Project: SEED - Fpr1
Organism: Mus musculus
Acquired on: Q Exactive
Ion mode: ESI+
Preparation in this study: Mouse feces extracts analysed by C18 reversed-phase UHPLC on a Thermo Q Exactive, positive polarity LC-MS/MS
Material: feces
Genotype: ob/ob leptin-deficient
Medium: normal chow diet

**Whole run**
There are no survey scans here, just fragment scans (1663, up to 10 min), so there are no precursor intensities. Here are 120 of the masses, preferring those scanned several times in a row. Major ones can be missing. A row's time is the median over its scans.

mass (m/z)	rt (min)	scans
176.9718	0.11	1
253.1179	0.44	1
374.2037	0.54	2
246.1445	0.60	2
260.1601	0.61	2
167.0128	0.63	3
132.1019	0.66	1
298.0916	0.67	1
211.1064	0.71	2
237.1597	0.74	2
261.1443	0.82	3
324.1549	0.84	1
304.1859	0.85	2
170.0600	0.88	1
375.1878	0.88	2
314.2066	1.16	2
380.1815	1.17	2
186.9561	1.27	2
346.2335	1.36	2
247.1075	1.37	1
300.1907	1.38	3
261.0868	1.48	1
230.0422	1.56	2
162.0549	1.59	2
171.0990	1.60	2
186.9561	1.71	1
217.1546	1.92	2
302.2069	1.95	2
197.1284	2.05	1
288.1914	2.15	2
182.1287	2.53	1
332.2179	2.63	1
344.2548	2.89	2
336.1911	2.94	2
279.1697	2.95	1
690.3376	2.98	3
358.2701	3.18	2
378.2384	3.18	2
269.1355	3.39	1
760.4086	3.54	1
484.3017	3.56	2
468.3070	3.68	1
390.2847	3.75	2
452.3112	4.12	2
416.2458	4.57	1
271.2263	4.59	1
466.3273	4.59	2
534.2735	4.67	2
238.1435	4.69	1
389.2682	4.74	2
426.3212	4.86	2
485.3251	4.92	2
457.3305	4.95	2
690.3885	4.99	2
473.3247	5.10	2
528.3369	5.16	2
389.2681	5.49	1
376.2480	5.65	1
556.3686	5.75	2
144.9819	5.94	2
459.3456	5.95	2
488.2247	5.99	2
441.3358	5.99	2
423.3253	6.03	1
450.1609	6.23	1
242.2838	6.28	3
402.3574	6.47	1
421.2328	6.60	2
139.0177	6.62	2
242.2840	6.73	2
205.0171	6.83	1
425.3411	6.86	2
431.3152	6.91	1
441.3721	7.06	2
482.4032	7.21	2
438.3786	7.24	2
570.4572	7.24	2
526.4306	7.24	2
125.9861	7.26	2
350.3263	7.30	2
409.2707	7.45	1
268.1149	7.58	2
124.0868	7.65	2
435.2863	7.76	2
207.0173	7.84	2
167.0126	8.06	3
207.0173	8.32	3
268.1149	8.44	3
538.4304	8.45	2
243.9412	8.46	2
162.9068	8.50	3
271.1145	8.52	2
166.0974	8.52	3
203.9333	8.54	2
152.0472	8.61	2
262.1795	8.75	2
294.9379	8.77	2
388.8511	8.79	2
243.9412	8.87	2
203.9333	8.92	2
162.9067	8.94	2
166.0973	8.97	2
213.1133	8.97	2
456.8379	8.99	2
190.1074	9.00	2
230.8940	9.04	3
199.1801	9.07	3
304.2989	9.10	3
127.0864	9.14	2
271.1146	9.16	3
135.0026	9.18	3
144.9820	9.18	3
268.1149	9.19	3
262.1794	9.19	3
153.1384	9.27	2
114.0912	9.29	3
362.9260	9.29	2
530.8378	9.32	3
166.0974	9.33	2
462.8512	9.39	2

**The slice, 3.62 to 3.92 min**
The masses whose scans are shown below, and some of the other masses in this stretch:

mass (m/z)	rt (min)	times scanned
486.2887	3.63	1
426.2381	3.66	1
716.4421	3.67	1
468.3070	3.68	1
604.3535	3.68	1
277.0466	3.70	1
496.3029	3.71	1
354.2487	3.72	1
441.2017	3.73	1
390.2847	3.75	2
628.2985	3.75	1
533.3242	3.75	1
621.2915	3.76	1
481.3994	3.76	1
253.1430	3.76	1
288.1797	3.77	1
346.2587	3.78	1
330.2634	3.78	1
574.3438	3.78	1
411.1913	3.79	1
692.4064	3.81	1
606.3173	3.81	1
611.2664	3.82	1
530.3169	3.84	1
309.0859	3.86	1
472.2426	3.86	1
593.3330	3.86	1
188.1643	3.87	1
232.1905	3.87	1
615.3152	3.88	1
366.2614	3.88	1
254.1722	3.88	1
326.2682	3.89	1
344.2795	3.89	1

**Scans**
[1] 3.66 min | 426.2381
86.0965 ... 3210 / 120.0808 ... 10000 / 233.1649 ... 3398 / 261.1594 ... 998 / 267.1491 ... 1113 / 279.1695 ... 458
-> Ion C24H32N3O4+, likely [M+H]+ of C24H31N3O4; structure open. Likely class: Polypeptides.
Structure candidates for C24H31N3O4 [M+H]+, most likely first:
  Phe-Leu-Phe, CC(C)CC(NC(=O)C(N)Cc1ccccc1)C(=O)NC(Cc1ccccc1)C(=O)O, p=0.25
  Leu-Phe-Phe, CC(C)CC(N)C(=O)NC(Cc1ccccc1)C(=O)NC(Cc1ccccc1)C(=O)O, p=0.14
  Phe-Phe-Leu, CC(C)CC(NC(=O)C(Cc1ccccc1)NC(=O)C(N)Cc1ccccc1)C(=O)O, p=0.04
  Phe-Ile-Phe, CCC(C)C(NC(=O)C(N)Cc1ccccc1)C(=O)NC(Cc1ccccc1)C(=O)O, p=0.03
  other, p=0.54
Assigned peaks:
  m/z 279.1695 C15H23N2O3+
  m/z 267.1491 C17H19N2O+
  m/z 261.1594 C15H21N2O2+
  m/z 233.1649 C14H21N2O+
  m/z 120.0808 C8H10N+
  m/z 86.0965 C5H12N+

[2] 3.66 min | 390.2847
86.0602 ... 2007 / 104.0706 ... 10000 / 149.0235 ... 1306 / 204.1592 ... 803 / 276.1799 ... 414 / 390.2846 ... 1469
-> Formula only (level 4): ion C20H40NO6+; adduct uncertain.
Assigned peaks:
  m/z 390.2846 C20H40NO6+ (precursor)
  m/z 276.1799 C13H26NO5+
  m/z 204.1592 C10H22NO3+
  m/z 149.0235 C8H5O3+
  m/z 104.0706 C4H10NO2+
  m/z 86.0602 C4H8NO+

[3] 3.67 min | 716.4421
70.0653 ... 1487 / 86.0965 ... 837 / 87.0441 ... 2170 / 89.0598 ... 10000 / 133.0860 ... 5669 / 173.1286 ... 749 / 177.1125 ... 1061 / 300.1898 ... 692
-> Fragments with one fitting formula: 173.1286 C8H17N2O2+, 133.0860 C6H13O3+, 89.0598 C4H9O2+, 87.0441 C4H7O2+, 86.0965 C5H12N+, 70.0653 C4H8N+. Possible markers: 133.0860 (polyethylene glycol unit), 89.0598 (polyethylene glycol unit). No confident formula. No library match.

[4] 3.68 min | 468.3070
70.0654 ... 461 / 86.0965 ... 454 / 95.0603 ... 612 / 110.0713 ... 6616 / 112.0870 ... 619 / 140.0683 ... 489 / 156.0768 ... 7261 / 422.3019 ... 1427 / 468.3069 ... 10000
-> Ion C24H42N3O6+, likely [M+H]+ of C24H41N3O6; structure open. Likely class: Carboxylic acids and derivatives.
Assigned peaks:
  m/z 468.3069 C24H42N3O6+ (precursor)
  m/z 422.3019 C23H40N3O4+ (CH2O2 lost)
  m/z 156.0768 C6H10N3O2+
  m/z 112.0870 C5H10N3+
  m/z 110.0713 C5H8N3+
  m/z 95.0603 C5H7N2+
  m/z 86.0965 C5H12N+
  m/z 70.0654 C4H8N+

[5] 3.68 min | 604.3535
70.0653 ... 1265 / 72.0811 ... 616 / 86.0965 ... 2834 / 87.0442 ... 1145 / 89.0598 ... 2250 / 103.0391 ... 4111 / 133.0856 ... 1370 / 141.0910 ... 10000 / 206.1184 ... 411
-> The ion is C26H54NO14+.
Assigned peaks:
  m/z 206.1184 C12H16NO2+
  m/z 141.0910 C8H13O2+
  m/z 133.0856 C6H13O3+
  m/z 103.0391 C4H7O3+
  m/z 89.0598 C4H9O2+
  m/z 87.0442 C4H7O2+

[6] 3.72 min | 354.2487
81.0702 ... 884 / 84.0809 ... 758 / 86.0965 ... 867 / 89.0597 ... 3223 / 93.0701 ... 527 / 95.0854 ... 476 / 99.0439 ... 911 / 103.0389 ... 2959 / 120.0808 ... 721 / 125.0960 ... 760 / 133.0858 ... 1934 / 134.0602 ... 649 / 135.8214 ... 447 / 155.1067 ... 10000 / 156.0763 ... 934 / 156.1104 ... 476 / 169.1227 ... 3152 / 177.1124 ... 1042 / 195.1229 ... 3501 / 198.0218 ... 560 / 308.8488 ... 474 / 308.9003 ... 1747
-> Formula candidates: C16H36NO7+ 0.64. Under C16H36NO7+: fragments: 195.1229 C8H19O5+, 177.1124 C8H17O4+, 169.1227 C10H17O2+, 155.1067 C9H15O2+, 133.0858 C6H13O3+, 125.0960 C8H13O+, 103.0389 C4H7O3+, 99.0439 C5H7O2+, 95.0854 C7H11+, 93.0701 C7H9+, 89.0597 C4H9O2+, 81.0702 C6H9+. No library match.

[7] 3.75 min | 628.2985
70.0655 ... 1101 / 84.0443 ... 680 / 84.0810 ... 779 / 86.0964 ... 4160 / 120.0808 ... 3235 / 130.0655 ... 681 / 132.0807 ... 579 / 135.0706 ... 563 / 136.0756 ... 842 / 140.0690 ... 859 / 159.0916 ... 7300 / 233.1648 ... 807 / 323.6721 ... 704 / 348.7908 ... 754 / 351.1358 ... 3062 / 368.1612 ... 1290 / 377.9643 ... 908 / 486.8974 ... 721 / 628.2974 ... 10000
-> Ion formula probably C34H43N3NaO7+. This ion alone may not settle the call.
Assigned peaks:
  m/z 628.2974 C34H43N3NaO7+ (precursor)
  m/z 351.1358 C23H20NaO2+
  m/z 233.1648 C14H21N2O+
  m/z 159.0916 C10H11N2+
  m/z 140.0690 C5H11NNaO2+
  m/z 136.0756 C8H10NO+
  m/z 132.0807 C9H10N+
  m/z 130.0655 C9H8N+
  m/z 120.0808 C8H10N+
  m/z 86.0964 C5H12N+
  m/z 84.0810 C5H10N+
  m/z 84.0443 C4H6NO+
  m/z 70.0655 C4H8N+

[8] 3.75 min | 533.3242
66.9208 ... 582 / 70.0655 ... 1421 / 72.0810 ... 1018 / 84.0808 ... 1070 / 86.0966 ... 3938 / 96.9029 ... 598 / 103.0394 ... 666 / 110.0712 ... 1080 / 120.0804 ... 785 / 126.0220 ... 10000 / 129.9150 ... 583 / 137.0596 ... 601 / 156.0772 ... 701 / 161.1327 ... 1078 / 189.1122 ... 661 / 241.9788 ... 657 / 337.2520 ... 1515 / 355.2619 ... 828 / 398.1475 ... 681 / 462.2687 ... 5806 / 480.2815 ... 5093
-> Tentatively taurohyocholic acid, CC(CCC(=O)NCCS(=O)(=O)O)C1CCC2C3C(O)C(O)C4CC(O)CCC4(C)C3CCC12C or a related isomer (C26H45NO7S, [M+NH4]+). Likely class: Steroids and steroid derivatives.
Structure candidates for C26H45NO7S [M+NH4]+, most likely first:
  taurohyocholic acid, CC(CCC(=O)NCCS(=O)(=O)O)C1CCC2C3C(O)C(O)C4CC(O)CCC4(C)C3CCC12C, p=0.18
  CC(CCC(=O)NCCS(=O)(=O)O)C1CCC2C3(O)CCC4CC(O)CCC4(C)C3CC(O)C12C, p=0.09
  other, p=0.73
Assigned peaks:
  m/z 462.2687 C26H40NO4S+
  m/z 355.2619 C24H35O2+
  m/z 189.1122 C9H17O4+
  m/z 161.1327 C12H17+
  m/z 137.0596 C8H9O2+
  m/z 126.0220 C2H8NO3S+
  m/z 120.0804 C8H10N+
  m/z 103.0394 C4H7O3+
  m/z 86.0966 C5H12N+
  m/z 84.0808 C5H10N+
  m/z 72.0810 C4H10N+
  m/z 70.0655 C4H8N+

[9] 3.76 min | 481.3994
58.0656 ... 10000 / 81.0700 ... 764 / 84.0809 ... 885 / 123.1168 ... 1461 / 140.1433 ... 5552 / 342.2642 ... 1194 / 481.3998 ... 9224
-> [M+H]+ of Bis(2,2,6,6-tetramethyl-4-piperidyl)sebacate (C28H52N2O4); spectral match. CC1(C)CC(OC(=O)CCCCCCCCC(=O)OC2CC(C)(C)NC(C)(C)C2)CC(C)(C)N1. Belongs to Lipids and lipid-like molecules > Fatty Acyls.
Assigned peaks:
  m/z 481.3998 C28H53N2O4+ (precursor)
  m/z 342.2642 C19H36NO4+
  m/z 140.1433 C9H18N+
  m/z 123.1168 C9H15+
  m/z 84.0809 C5H10N+ tetrahydropyridinium (piperidine type)
  m/z 81.0700 C6H9+
  m/z 58.0656 C3H8N+

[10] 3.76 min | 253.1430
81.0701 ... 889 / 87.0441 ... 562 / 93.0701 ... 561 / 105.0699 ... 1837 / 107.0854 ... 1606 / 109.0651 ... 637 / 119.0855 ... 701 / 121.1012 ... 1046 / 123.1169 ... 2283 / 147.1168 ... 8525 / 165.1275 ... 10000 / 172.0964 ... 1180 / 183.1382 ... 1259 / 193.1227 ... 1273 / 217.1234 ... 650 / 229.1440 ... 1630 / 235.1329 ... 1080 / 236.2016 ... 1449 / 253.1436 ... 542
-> The ion is C14H21O4+.
Assigned peaks:
  m/z 253.1436 C14H21O4+ (precursor)
  m/z 235.1329 C14H19O3+ (H2O lost)
  m/z 217.1234 C14H17O2+ (2 H2O lost)
  m/z 193.1227 C12H17O2+ (C2H4O2 lost)
  m/z 183.1382 C11H19O2+ (C3H2O2 lost)
  m/z 165.1275 C11H17O+ (C3H4O3 lost)
  m/z 147.1168 C11H15+
  m/z 123.1169 C9H15+
  m/z 121.1012 C9H13+
  m/z 119.0855 C9H11+
  m/z 109.0651 C7H9O+
  m/z 107.0854 C8H11+
  m/z 105.0699 C8H9+
  m/z 93.0701 C7H9+
  m/z 87.0441 C4H7O2+
  m/z 81.0701 C6H9+

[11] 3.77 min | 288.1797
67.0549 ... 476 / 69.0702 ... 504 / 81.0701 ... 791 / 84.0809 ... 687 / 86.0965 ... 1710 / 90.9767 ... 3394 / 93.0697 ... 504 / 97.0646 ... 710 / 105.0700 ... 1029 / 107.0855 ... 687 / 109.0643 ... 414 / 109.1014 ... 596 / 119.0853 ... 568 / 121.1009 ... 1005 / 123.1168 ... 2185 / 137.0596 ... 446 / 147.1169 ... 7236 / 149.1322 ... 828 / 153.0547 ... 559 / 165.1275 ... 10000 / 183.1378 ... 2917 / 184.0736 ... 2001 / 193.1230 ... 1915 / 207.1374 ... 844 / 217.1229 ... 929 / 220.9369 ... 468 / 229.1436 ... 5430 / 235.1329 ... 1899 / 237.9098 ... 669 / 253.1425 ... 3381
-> Ion C14H26NO5+, likely [M+NH4]+ of C14H22O5; structure open.
Assigned peaks:
  m/z 253.1425 C14H21O4+ (H2O + NH3 lost)
  m/z 235.1329 C14H19O3+ (2 H2O + NH3 lost)
  m/z 229.1436 C12H21O4+ (C2H5NO lost)
  m/z 217.1229 C14H17O2+
  m/z 207.1374 C13H19O2+
  m/z 193.1230 C12H17O2+
  m/z 183.1378 C11H19O2+
  m/z 165.1275 C11H17O+
  m/z 153.0547 C8H9O3+
  m/z 149.1322 C11H17+
  m/z 147.1169 C11H15+
  m/z 137.0596 C8H9O2+
  m/z 123.1168 C9H15+
  m/z 121.1009 C9H13+
  m/z 119.0853 C9H11+
  m/z 109.1014 C8H13+
  m/z 109.0643 C7H9O+
  m/z 107.0855 C8H11+
  m/z 105.0700 C8H9+
  m/z 97.0646 C6H9O+
  m/z 93.0697 C7H9+
  m/z 81.0701 C6H9+
  m/z 69.0702 C5H9+
  m/z 67.0549 C5H7+

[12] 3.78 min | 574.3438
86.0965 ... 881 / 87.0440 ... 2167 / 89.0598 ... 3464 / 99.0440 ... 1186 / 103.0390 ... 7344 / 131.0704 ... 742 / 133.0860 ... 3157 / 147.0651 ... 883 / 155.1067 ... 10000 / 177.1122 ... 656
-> Ion C25H52NO13+, likely [M+NH4]+ of C25H48O13; structure open. Likely class: Carboxylic acids and derivatives.
Assigned peaks:
  m/z 177.1122 C8H17O4+
  m/z 155.1067 C9H15O2+
  m/z 147.0651 C6H11O4+
  m/z 133.0860 C6H13O3+
  m/z 131.0704 C6H11O3+
  m/z 103.0390 C4H7O3+
  m/z 99.0440 C5H7O2+
  m/z 89.0598 C4H9O2+
  m/z 87.0440 C4H7O2+

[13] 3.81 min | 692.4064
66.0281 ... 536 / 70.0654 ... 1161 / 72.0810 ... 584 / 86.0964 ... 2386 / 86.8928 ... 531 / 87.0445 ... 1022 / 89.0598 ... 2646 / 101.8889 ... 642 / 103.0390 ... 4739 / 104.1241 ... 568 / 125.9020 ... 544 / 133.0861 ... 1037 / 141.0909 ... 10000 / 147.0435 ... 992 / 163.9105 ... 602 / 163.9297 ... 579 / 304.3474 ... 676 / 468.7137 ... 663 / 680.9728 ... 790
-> Formula only (level 4): ion C30H62NO16+; adduct uncertain.
Assigned peaks:
  m/z 147.0435 C9H7O2+
  m/z 141.0909 C8H13O2+
  m/z 133.0861 C6H13O3+
  m/z 103.0390 C4H7O3+
  m/z 89.0598 C4H9O2+
  m/z 87.0445 C4H7O2+

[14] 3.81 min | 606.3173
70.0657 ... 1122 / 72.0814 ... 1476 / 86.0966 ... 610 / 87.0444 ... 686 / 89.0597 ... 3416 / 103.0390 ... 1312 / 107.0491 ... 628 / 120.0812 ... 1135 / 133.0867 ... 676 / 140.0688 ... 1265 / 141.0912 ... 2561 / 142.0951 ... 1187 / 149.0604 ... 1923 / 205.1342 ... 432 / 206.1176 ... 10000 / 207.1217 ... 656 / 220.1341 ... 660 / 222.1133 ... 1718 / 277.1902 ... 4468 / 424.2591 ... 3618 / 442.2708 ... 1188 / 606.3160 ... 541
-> Ion formula probably C34H44N3O7+. This ion alone may not settle the call.
Assigned peaks:
  m/z 606.3160 C34H44N3O7+ (precursor)
  m/z 442.2708 C25H36N3O4+
  m/z 424.2591 C25H34N3O3+
  m/z 277.1902 C16H25N2O2+
  m/z 222.1133 C12H16NO3+
  m/z 220.1341 C13H18NO2+
  m/z 206.1176 C12H16NO2+
  m/z 205.1342 C12H17N2O+
  m/z 149.0604 C9H9O2+
  m/z 141.0912 C8H13O2+
  m/z 120.0812 C8H10N+
  m/z 107.0491 C7H7O+
  m/z 103.0390 C4H7O3+
  m/z 87.0444 C4H7O2+
  m/z 86.0966 C5H12N+
  m/z 72.0814 C4H10N+
  m/z 70.0657 C4H8N+

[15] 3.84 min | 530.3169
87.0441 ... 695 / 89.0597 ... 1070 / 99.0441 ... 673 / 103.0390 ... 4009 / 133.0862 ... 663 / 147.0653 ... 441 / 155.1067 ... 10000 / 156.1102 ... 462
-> Ion C23H48NO12+, likely [M+NH4]+ of C23H44O12; structure open.
Assigned peaks:
  m/z 155.1067 C9H15O2+
  m/z 147.0653 C6H11O4+
  m/z 133.0862 C6H13O3+
  m/z 103.0390 C4H7O3+
  m/z 99.0441 C5H7O2+
  m/z 89.0597 C4H9O2+
  m/z 87.0441 C4H7O2+

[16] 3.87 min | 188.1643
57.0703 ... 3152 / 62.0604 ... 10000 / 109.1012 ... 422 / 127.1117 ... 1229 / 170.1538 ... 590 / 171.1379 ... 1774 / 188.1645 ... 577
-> The ion is C10H22NO2+. Likely class: Organonitrogen compounds.
Assigned peaks:
  m/z 188.1645 C10H22NO2+ (precursor)
  m/z 171.1379 C10H19O2+ (NH3 lost)
  m/z 170.1538 C10H20NO+ (H2O lost)
  m/z 127.1117 C8H15O+ (C2H7NO lost)
  m/z 109.1012 C8H13+
  m/z 62.0604 C2H8NO+
  m/z 57.0703 C4H9+

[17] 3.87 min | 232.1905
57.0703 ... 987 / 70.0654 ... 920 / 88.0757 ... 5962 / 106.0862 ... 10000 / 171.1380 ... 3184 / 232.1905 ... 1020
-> [M+H]+ of C12H25NO3, probably N,N-bis(2-hydroxyethyl)octanamide, CCCCCCCC(=O)N(CCO)CCO. Likely class: Fatty Acyls.
Structure candidates for C12H25NO3 [M+H]+, most likely first:
  N,N-bis(2-hydroxyethyl)octanamide, CCCCCCCC(=O)N(CCO)CCO, p=0.78
  other, p=0.22
Assigned peaks:
  m/z 232.1905 C12H26NO3+ (precursor)
  m/z 171.1380 C10H19O2+ (C2H7NO lost)
  m/z 106.0862 C4H12NO2+
  m/z 88.0757 C4H10NO+
  m/z 70.0654 C4H8N+
  m/z 57.0703 C4H9+

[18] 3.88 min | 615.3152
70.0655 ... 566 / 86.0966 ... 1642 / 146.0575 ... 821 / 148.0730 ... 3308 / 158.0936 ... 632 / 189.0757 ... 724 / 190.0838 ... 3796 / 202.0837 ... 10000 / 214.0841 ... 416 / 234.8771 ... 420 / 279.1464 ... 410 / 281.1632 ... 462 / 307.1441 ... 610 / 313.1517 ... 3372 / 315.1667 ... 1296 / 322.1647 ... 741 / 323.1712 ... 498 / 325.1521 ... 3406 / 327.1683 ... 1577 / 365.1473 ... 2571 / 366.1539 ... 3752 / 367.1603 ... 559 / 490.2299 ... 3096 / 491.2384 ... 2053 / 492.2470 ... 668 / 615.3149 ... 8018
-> Ion C33H44N4NaO6+, likely [M+Na]+ of C33H44N4O6; structure open. Likely class: Tetrapyrroles and derivatives.
Structure candidates for C33H44N4O6 [M+Na]+, most likely first:
  Urobilinogen, CCC1=C(C)C(Cc2[nH]c(Cc3[nH]c(CC4NC(=O)C(C)=C4CC)c(C)c3CCC(=O)O)c(CCC(=O)O)c2C)NC1=O, p=0.60
  CCC1=C(C)C(Cc2[nH]c(Cc3[nH]c(CC4NC(=O)C(CC)=C4C)c(C)c3CCC(=O)O)c(CCC(=O)O)c2C)NC1=O, p=0.08
  other, p=0.32
Assigned peaks:
  m/z 615.3149 C33H44N4NaO6+ (precursor)
  m/z 490.2299 C26H33N3NaO5+
  m/z 327.1683 C17H24N2NaO3+
  m/z 323.1712 C15H23N4O4+
  m/z 322.1647 C17H24NO5+
  m/z 307.1441 C19H19N2O2+
  m/z 281.1632 C16H22N2NaO+
  m/z 214.0841 C11H13NNaO2+
  m/z 202.0837 C10H13NNaO2+
  m/z 190.0838 C9H13NNaO2+
  m/z 189.0757 C8H13O5+
  m/z 158.0936 C9H13NNa+
  m/z 148.0730 C7H11NNaO+
  m/z 146.0575 C7H9NNaO+
  m/z 86.0966 C5H12N+
  m/z 70.0655 C4H8N+

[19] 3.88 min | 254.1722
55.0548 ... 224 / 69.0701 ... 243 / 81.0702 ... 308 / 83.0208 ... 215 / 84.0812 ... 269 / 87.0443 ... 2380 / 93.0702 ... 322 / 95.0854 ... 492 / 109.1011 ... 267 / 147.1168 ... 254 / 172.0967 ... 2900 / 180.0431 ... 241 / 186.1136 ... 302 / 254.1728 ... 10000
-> Appears at about the same time as scan 17, and together they fit one molecule, C12H25NO3, as [M+H]+ there and [M+Na]+ here. That would make the ion C12H25NNaO3+.
Assigned peaks:
  m/z 254.1728 C12H25NNaO3+ (precursor)
  m/z 147.1168 C11H15+
  m/z 109.1011 C8H13+
  m/z 95.0854 C7H11+
  m/z 93.0702 C7H9+
  m/z 87.0443 C4H7O2+
  m/z 84.0812 C5H10N+
  m/z 81.0702 C6H9+
  m/z 69.0701 C5H9+
  m/z 55.0548 C4H7+

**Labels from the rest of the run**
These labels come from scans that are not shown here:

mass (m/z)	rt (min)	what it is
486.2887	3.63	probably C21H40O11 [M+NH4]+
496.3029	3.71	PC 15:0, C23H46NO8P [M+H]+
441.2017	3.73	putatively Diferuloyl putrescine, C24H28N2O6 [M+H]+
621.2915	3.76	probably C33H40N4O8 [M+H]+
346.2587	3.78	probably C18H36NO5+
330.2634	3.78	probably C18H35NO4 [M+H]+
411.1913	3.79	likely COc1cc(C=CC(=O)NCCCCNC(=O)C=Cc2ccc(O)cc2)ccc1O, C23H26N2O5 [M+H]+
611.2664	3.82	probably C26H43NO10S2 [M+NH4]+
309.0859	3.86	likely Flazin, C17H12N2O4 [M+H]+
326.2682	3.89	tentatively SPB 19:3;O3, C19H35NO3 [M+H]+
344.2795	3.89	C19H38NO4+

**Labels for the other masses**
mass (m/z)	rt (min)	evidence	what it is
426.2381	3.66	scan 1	probably C24H31N3O4 [M+H]+
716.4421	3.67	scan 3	unknown
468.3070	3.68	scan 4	probably C24H41N3O6 [M+H]+
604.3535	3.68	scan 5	C26H54NO14+
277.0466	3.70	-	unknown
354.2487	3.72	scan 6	unknown
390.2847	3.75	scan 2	C20H40NO6+
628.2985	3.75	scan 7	tentatively C34H43N3NaO7+
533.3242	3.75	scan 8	tentatively taurohyocholic acid or an isomer, C26H45NO7S [M+NH4]+
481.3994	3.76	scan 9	putatively Bis(2,2,6,6-tetramethyl-4-piperidyl)sebacate, C28H52N2O4 [M+H]+, usually a lab contaminant
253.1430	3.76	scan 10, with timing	probably [M+H-H2O]+ of the molecule that gives 288.1797 (C14H22O5)
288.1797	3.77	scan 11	probably C14H22O5 [M+NH4]+
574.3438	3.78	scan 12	probably C25H48O13 [M+NH4]+
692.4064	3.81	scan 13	C30H62NO16+
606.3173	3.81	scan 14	tentatively C34H44N3O7+
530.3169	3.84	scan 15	probably C23H44O12 [M+NH4]+
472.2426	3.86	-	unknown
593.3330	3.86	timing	probably [M+H]+ of the molecule that gives 615.3152 (C33H44N4O6)
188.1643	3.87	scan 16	C10H22NO2+
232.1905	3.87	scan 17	likely N,N-bis(2-hydroxyethyl)octanamide, C12H25NO3 [M+H]+, usually a lab contaminant
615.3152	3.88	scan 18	probably C33H44N4O6 [M+Na]+
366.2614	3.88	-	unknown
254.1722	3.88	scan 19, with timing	probably [M+Na]+ of the molecule that gives 232.1905 (likely N,N-bis(2-hydroxyethyl)octanamide), usually a lab contaminant

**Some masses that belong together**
- At 3.77 min, 2 masses probably come from one molecule, C14H22O5: 288.1797 [M+NH4]+ and 253.1430 [M+H-H2O]+.
- At 3.87 min, 2 masses probably come from one molecule, likely N,N-bis(2-hydroxyethyl)octanamide (C12H25NO3), usually a lab contaminant: 232.1905 [M+H]+ and 254.1722 [M+Na]+.
- At 3.88 min, 2 masses probably come from one molecule, C33H44N4O6: 615.3152 [M+Na]+ and 593.3330 [M+H]+.